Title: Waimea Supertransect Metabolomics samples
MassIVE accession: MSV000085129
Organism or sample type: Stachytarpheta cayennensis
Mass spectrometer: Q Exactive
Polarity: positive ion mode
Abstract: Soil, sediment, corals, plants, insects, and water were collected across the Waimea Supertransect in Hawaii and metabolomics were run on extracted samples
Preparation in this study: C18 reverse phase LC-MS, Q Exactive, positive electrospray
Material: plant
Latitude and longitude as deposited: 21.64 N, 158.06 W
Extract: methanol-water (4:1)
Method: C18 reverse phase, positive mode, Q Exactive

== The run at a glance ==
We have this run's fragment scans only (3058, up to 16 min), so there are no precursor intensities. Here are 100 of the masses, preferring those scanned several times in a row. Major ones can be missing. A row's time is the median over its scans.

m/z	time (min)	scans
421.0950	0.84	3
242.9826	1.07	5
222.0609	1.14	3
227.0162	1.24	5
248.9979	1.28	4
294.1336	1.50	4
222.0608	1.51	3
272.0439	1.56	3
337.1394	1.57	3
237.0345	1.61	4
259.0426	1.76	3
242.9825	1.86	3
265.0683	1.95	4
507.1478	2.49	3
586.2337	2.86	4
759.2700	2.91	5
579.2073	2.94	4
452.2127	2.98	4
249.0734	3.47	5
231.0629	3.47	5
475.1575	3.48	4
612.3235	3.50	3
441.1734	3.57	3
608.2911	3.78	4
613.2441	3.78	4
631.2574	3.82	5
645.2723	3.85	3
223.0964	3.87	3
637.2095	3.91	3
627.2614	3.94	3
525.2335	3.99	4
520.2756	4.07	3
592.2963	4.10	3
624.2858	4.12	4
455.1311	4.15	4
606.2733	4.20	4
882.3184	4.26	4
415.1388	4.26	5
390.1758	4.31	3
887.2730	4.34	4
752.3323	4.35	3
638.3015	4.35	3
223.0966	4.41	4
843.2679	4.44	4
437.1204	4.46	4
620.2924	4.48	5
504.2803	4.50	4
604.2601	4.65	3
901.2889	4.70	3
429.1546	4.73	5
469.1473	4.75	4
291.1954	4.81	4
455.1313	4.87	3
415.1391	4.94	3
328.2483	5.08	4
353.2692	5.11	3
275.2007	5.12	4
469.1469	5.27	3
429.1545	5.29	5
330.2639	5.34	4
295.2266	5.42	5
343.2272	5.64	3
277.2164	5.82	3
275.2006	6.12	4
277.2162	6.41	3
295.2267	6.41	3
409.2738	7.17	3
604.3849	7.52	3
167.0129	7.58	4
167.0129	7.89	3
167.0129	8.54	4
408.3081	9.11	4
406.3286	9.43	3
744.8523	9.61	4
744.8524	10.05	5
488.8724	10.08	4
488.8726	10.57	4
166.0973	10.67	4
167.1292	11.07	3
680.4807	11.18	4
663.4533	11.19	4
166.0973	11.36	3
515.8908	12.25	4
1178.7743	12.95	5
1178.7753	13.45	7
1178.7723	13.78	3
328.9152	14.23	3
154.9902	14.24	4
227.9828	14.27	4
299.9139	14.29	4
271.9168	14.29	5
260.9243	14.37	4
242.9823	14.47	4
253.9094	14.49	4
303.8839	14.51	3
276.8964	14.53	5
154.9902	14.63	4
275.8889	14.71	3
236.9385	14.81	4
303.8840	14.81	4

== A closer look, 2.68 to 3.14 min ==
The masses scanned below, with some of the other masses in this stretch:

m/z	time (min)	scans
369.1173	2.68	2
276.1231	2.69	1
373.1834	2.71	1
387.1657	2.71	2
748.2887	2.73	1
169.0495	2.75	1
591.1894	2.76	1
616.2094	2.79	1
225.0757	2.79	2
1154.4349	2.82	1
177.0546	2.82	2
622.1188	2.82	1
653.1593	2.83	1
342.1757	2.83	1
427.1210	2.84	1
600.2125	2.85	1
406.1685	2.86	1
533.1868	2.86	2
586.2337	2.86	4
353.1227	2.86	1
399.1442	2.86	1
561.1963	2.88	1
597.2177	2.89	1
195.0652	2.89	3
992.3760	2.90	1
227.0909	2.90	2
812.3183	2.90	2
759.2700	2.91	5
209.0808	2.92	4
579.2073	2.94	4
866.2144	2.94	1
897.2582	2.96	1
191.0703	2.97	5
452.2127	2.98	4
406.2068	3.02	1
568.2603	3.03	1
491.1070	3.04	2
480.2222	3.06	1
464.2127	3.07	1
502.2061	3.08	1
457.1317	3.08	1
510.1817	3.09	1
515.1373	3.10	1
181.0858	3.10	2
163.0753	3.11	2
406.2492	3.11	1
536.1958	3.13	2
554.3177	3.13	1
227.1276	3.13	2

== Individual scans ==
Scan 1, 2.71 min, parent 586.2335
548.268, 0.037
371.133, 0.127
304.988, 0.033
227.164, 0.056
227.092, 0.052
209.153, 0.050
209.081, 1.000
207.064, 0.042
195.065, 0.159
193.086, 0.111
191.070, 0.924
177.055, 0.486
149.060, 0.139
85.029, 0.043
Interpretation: C23H40NO16+; most likely C23H36O16 as [M+NH4]+. No structure assigned. Confidence 0.96.
Chance of each structure for C23H36O16 [M+NH4]+: COC(=O)C1=COC(OC2OC(COC3OC(CO)C(O)C(O)C3O)C(O)C(O)C2O)C2C(C)(O)CCC12O (0.12) | COC(=O)C1=COC(OC2OC(COC3OC(CO)C(O)C(O)C3O)C(O)C(O)C2O)C2C(C)C(O)CC12O (0.06) | other (0.82)
Assigned peaks: 227.092: C11H15O5+ | 209.153: C13H21O2+ | 209.081: C11H13O4+ | 195.065: C10H11O4+ | 193.086: C11H13O3+ | 191.070: C11H11O3+ | 177.055: C10H9O3+ | 149.060: C9H9O2+ | 85.029: C4H5O2+

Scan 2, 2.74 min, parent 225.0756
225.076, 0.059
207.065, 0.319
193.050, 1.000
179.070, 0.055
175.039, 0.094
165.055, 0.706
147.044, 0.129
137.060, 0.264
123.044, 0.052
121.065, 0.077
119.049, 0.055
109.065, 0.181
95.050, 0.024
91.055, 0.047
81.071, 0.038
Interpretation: The ion is C11H13O5+. Confidence 1.00.
Assigned peaks: 225.076: C11H13O5+ precursor | 207.065: C11H11O4+ | 193.050: C10H9O4+ | 179.070: C10H11O3+ | 175.039: C10H7O3+ | 165.055: C9H9O3+ | 147.044: C9H7O2+ | 137.060: C8H9O2+ | 123.044: C7H7O2+ | 121.065: C8H9O+ | 119.049: C8H7O+ | 109.065: C7H9O+ | 91.055: C7H7+

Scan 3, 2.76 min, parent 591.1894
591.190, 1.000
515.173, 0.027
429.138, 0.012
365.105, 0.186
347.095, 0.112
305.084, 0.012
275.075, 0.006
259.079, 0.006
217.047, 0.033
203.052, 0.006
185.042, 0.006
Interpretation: C23H36NaO16+; most likely C23H36O16 as [M+Na]+. No structure assigned. Confidence 0.99.
Assigned peaks: 591.190: C23H36NaO16+ precursor | 429.138: C17H26NaO11+ | 365.105: C12H22NaO11+ | 347.095: C12H20NaO10+ | 305.084: C10H18NaO9+ | 217.047: C10H10NaO4+

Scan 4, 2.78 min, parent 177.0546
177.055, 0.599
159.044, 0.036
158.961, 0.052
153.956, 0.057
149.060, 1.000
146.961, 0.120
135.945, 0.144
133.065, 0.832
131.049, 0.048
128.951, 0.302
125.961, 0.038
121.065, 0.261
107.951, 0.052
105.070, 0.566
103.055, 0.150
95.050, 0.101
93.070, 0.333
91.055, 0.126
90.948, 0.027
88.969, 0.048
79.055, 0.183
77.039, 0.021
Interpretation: The ion is C10H9O3+. Confidence 1.00.
Assigned peaks: 177.055: C10H9O3+ precursor | 149.060: C9H9O2+ | 133.065: C9H9O+ | 131.049: C9H7O+ | 121.065: C8H9O+ | 105.070: C8H9+ | 103.055: C8H7+ | 95.050: C6H7O+ | 93.070: C7H9+ | 91.055: C7H7+ | 79.055: C6H7+

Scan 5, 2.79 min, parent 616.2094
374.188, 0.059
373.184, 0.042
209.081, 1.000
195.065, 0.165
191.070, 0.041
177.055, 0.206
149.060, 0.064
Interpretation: Not annotated.

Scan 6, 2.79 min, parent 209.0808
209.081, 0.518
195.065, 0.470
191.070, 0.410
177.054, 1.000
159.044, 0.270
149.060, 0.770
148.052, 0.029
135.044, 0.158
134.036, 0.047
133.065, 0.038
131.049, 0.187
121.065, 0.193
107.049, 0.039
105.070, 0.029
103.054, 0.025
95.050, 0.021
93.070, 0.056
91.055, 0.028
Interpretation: The ion is C11H13O4+. Possibly formed in the source. Confidence 1.00.
Assigned peaks: 209.081: C11H13O4+ precursor | 195.065: C10H11O4+ | 191.070: C11H11O3+ | 177.054: C10H9O3+ | 159.044: C10H7O2+ | 149.060: C9H9O2+ | 135.044: C8H7O2+ | 131.049: C9H7O+ | 121.065: C8H9O+ | 93.070: C7H9+

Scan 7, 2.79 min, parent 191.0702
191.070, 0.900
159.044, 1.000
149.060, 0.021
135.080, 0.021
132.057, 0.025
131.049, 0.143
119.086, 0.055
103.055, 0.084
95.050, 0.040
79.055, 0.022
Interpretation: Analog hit: Sinapyl alcohol | COc1cc(C=CCO)cc(OC)c1O | [M+H-H2O]+ | delta -2.0157 | -H2. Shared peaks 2, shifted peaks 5. That gives C11H11O3+. The scaffold is a hypothesis.
Assigned peaks: 191.070: C11H11O3+ precursor | 159.044: C10H7O2+ | 149.060: C9H9O2+ | 135.080: C9H11O+ | 131.049: C9H7O+ | 119.086: C9H11+ | 103.055: C8H7+ | 95.050: C6H7O+ | 79.055: C6H7+

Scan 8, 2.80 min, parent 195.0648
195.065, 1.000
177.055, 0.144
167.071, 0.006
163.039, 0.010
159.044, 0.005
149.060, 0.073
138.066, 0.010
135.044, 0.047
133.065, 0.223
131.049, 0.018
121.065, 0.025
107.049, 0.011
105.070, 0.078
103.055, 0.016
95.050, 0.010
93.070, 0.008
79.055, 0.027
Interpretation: The ion is C10H11O4+. Confidence 1.00.
Assigned peaks: 195.065: C10H11O4+ precursor | 177.055: C10H9O3+ | 163.039: C9H7O3+ | 149.060: C9H9O2+ | 135.044: C8H7O2+ | 133.065: C9H9O+ | 131.049: C9H7O+ | 121.065: C8H9O+ | 107.049: C7H7O+ | 105.070: C8H9+ | 103.055: C8H7+ | 95.050: C6H7O+ | 79.055: C6H7+

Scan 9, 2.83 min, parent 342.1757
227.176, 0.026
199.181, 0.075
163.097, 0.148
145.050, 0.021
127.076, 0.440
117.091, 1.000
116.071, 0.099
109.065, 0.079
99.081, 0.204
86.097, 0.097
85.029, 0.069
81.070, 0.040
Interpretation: The ion is C13H28NO9+. Confidence 0.99. Class: Fatty Acyls.
Assigned peaks: 163.097: C7H15O4+ | 127.076: C7H11O2+ | 117.091: C6H13O2+ | 109.065: C7H9O+ | 99.081: C6H11O+ | 85.029: C4H5O2+

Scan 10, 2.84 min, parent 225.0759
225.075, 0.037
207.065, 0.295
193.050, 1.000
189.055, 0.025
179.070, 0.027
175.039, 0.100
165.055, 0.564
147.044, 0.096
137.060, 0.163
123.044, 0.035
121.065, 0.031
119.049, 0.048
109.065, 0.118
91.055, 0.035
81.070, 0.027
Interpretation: The ion is C11H13O5+. Confidence 1.00.
Assigned peaks: 225.075: C11H13O5+ precursor | 207.065: C11H11O4+ | 193.050: C10H9O4+ | 175.039: C10H7O3+ | 165.055: C9H9O3+ | 147.044: C9H7O2+ | 137.060: C8H9O2+ | 119.049: C8H7O+ | 109.065: C7H9O+

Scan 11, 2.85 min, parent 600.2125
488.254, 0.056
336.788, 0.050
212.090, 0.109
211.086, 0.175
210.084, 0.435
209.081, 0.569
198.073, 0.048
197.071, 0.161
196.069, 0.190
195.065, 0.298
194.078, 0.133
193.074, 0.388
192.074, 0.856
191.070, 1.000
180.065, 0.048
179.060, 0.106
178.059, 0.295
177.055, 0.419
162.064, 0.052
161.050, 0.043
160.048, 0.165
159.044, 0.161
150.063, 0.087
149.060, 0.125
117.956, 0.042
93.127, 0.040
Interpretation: The ion is C23H38NO17+. Confidence 0.93. Class: Prenol lipids. This scan alone may not settle the call.
Assigned peaks: 209.081: C11H13O4+ | 195.065: C10H11O4+ | 191.070: C11H11O3+ | 177.055: C10H9O3+ | 159.044: C10H7O2+ | 149.060: C9H9O2+

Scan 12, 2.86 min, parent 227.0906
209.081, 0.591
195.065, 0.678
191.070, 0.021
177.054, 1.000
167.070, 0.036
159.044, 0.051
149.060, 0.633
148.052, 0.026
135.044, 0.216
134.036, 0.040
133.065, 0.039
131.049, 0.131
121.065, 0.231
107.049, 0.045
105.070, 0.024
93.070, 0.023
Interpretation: C11H15O5+; most likely C11H14O5 as [M+H]+. No structure assigned. Confidence 0.99. Class: Prenol lipids.
Assigned peaks: 209.081: C11H13O4+ | 195.065: C10H11O4+ | 177.054: C10H9O3+ | 159.044: C10H7O2+ | 149.060: C9H9O2+ | 135.044: C8H7O2+ | 131.049: C9H7O+ | 121.065: C8H9O+ | 107.049: C7H7O+

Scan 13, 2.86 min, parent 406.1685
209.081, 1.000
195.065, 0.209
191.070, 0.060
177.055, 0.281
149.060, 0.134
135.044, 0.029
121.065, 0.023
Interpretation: Formula candidates: C21H28NO5S+, score 0.86. The first would be C21H27NO5S as [M+H]+. Assuming C21H28NO5S+: assigned product ions: 209.081 C11H13O4+, 195.065 C10H11O4+, 191.070 C11H11O3+, 177.055 C10H9O3+, 149.060 C9H9O2+.

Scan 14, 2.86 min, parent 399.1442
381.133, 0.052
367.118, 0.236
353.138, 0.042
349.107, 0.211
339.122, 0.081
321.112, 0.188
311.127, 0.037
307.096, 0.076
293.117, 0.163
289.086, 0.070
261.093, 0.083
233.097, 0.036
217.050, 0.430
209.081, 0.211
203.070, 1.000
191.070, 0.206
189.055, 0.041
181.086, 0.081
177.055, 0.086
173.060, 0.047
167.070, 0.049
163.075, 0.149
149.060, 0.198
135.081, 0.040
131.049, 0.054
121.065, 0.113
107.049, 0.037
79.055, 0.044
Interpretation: Best ion formula, uncertain: C22H23O7+. Confidence 0.78.
Assigned peaks: 381.133: C22H21O6+ | 367.118: C21H19O6+ | 353.138: C21H21O5+ | 349.107: C21H17O5+ | 339.122: C20H19O5+ | 321.112: C20H17O4+ | 307.096: C19H15O4+ | 289.086: C19H13O3+ | 261.093: C18H13O2+ | 217.050: C12H9O4+ | 209.081: C11H13O4+ | 203.070: C12H11O3+ | 191.070: C11H11O3+ | 189.055: C11H9O3+ | 181.086: C10H13O3+ | 177.055: C10H9O3+ | 173.060: C11H9O2+ | 167.070: C9H11O3+ | 163.075: C10H11O2+ | 149.060: C9H9O2+ | 135.081: C9H11O+ | 131.049: C9H7O+ | 121.065: C8H9O+ | 79.055: C6H7+

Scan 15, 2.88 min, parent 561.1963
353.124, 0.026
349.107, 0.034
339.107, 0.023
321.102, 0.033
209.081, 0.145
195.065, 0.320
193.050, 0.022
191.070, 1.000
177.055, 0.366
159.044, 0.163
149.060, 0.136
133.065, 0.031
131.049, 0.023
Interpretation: The ion is C28H33O12+. Confidence 0.99. Class: Prenol lipids.
Assigned peaks: 209.081: C11H13O4+ | 195.065: C10H11O4+ | 191.070: C11H11O3+ | 177.055: C10H9O3+ | 159.044: C10H7O2+ | 149.060: C9H9O2+

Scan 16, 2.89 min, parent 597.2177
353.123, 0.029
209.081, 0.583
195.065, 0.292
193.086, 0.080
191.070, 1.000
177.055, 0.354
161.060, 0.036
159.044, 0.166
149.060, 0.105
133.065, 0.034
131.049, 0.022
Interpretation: The ion is C28H37O14+. Confidence 0.98. Class: Prenol lipids.
Assigned peaks: 209.081: C11H13O4+ | 195.065: C10H11O4+ | 193.086: C11H13O3+ | 191.070: C11H11O3+ | 177.055: C10H9O3+ | 159.044: C10H7O2+ | 149.060: C9H9O2+

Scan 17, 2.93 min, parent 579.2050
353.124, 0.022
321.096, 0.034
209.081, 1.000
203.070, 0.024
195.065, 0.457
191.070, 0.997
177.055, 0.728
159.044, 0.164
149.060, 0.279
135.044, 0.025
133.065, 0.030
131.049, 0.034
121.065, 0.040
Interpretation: The ion is C28H35O13+. Confidence 1.00. Class: Prenol lipids.
Assigned peaks: 209.081: C11H13O4+ | 195.065: C10H11O4+ | 191.070: C11H11O3+ | 177.055: C10H9O3+ | 159.044: C10H7O2+ | 149.060: C9H9O2+

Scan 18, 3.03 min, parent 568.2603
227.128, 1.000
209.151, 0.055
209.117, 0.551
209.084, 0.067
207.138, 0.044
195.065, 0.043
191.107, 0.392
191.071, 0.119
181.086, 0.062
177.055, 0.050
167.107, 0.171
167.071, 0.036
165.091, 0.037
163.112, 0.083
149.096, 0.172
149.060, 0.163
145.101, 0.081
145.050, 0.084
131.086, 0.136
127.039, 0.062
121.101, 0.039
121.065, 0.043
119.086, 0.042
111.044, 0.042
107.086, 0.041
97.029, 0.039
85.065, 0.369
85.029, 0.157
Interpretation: C24H42NO14+; most likely C24H38O14 as [M+NH4]+. No structure assigned. Confidence 0.97. Class: Fatty Acyls.
Chance of each structure for C24H38O14 [M+NH4]+: O=C(O)CC1CCC(=O)C1CC=CCCOC1OC(COC2OC(CO)C(O)C(O)C2O)C(O)C(O)C1O (in silico) (0.06) | O=C(O)CC1CCC(=O)C1CC=CCCOC1OC(CO)C(O)C(O)C1OC1OC(CO)C(O)C(O)C1O (in silico) (0.04) | CC=CC(CC1C(=O)CCC1CC(=O)O)OC1OC(CO)C(OC2OC(CO)C(O)C(O)C2O)C(O)C1O (0.03) | other (0.87)
Assigned peaks: 227.128: C12H19O4+ | 209.117: C12H17O3+ | 207.138: C13H19O2+ | 195.065: C10H11O4+ | 191.107: C12H15O2+ | 191.071: C11H11O3+ | 181.086: C10H13O3+ | 177.055: C10H9O3+ | 167.107: C10H15O2+ | 163.112: C11H15O+ | 149.096: C10H13O+ | 149.060: C9H9O2+ | 145.101: C11H13+ | 145.050: C6H9O4+ | 131.086: C10H11+ | 127.039: C6H7O3+ | 121.065: C8H9O+ | 119.086: C9H11+ | 111.044: C6H7O2+ | 107.086: C8H11+ | 85.065: C5H9O+ | 85.029: C4H5O2+

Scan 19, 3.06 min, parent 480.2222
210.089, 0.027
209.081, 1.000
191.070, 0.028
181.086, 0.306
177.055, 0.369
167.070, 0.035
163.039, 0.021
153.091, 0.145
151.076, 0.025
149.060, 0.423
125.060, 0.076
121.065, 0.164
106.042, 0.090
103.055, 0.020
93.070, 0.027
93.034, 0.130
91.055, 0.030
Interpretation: C24H34NO9+; most likely C24H30O9 as [M+NH4]+. No structure assigned. Confidence 0.97.
Assigned peaks: 209.081: C11H13O4+ | 181.086: C10H13O3+ | 177.055: C10H9O3+ | 153.091: C9H13O2+ | 149.060: C9H9O2+ | 125.060: C7H9O2+ | 121.065: C8H9O+ | 93.034: C6H5O+

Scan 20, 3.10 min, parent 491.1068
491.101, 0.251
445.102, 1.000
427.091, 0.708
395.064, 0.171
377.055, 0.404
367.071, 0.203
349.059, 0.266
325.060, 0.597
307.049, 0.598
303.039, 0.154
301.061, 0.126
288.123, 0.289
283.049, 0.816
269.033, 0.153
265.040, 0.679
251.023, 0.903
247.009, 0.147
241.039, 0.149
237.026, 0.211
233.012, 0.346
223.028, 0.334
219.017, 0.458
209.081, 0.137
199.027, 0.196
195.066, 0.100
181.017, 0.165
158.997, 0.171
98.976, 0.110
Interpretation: Likely metal adduct ion. Confidence 0.52.

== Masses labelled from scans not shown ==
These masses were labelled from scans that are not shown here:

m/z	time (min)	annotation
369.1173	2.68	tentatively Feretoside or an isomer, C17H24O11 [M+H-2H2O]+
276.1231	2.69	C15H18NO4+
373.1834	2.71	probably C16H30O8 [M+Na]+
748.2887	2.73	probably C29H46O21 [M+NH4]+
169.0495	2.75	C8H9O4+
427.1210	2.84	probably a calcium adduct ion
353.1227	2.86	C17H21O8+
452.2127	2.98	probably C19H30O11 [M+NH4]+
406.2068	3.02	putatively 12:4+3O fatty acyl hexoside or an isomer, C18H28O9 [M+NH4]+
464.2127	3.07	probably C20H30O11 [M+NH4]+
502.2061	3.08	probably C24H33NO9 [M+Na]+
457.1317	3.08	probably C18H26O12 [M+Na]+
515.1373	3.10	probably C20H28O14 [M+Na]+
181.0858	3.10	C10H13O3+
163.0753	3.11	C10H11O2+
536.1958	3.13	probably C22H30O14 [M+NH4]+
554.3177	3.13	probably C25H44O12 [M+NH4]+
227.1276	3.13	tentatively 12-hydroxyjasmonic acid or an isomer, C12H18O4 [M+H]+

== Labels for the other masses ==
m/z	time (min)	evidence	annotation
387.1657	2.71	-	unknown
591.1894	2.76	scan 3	probably C23H36O16 [M+Na]+
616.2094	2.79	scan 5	unknown
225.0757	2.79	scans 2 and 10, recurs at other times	C11H13O5+ (perhaps background, or a peak's tail)
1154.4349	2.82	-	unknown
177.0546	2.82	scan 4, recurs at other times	C10H9O3+ (perhaps background, or a peak's tail)
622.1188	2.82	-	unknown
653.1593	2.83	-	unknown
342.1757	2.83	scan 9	C13H28NO9+
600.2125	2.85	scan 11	probably C23H38NO17+
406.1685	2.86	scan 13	unknown
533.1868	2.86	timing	probably [M+H-2H2O]+ of the molecule that gives 586.2337 (C23H36O16)
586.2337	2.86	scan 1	probably C23H36O16 [M+NH4]+
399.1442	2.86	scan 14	tentatively C22H23O7+
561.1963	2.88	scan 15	C28H33O12+
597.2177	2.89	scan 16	C28H37O14+
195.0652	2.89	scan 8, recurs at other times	C10H11O4+ (perhaps background, or a peak's tail)
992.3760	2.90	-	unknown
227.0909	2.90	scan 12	probably C11H14O5 [M+H]+
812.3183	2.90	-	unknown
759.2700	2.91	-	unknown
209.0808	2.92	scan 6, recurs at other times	C11H13O4+ (perhaps background, or a peak's tail)
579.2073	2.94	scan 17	C28H35O13+
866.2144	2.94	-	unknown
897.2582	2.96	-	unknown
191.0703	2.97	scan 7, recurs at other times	C11H11O3+ (perhaps background, or a peak's tail)
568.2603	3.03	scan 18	probably C24H38O14 [M+NH4]+
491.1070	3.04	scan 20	probably a metal adduct ion
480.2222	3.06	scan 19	probably C24H30O9 [M+NH4]+
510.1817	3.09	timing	probably [M+NH4]+ of the molecule that gives 515.1373 (C20H28O14)
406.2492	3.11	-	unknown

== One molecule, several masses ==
- At 2.86 min, 2 masses probably come from one molecule, C23H36O16: 586.2337 [M+NH4]+ and 533.1868 [M+H-2H2O]+.
- At 3.10 min, 2 masses probably come from one molecule, C20H28O14: 515.1373 [M+Na]+ and 510.1817 [M+NH4]+.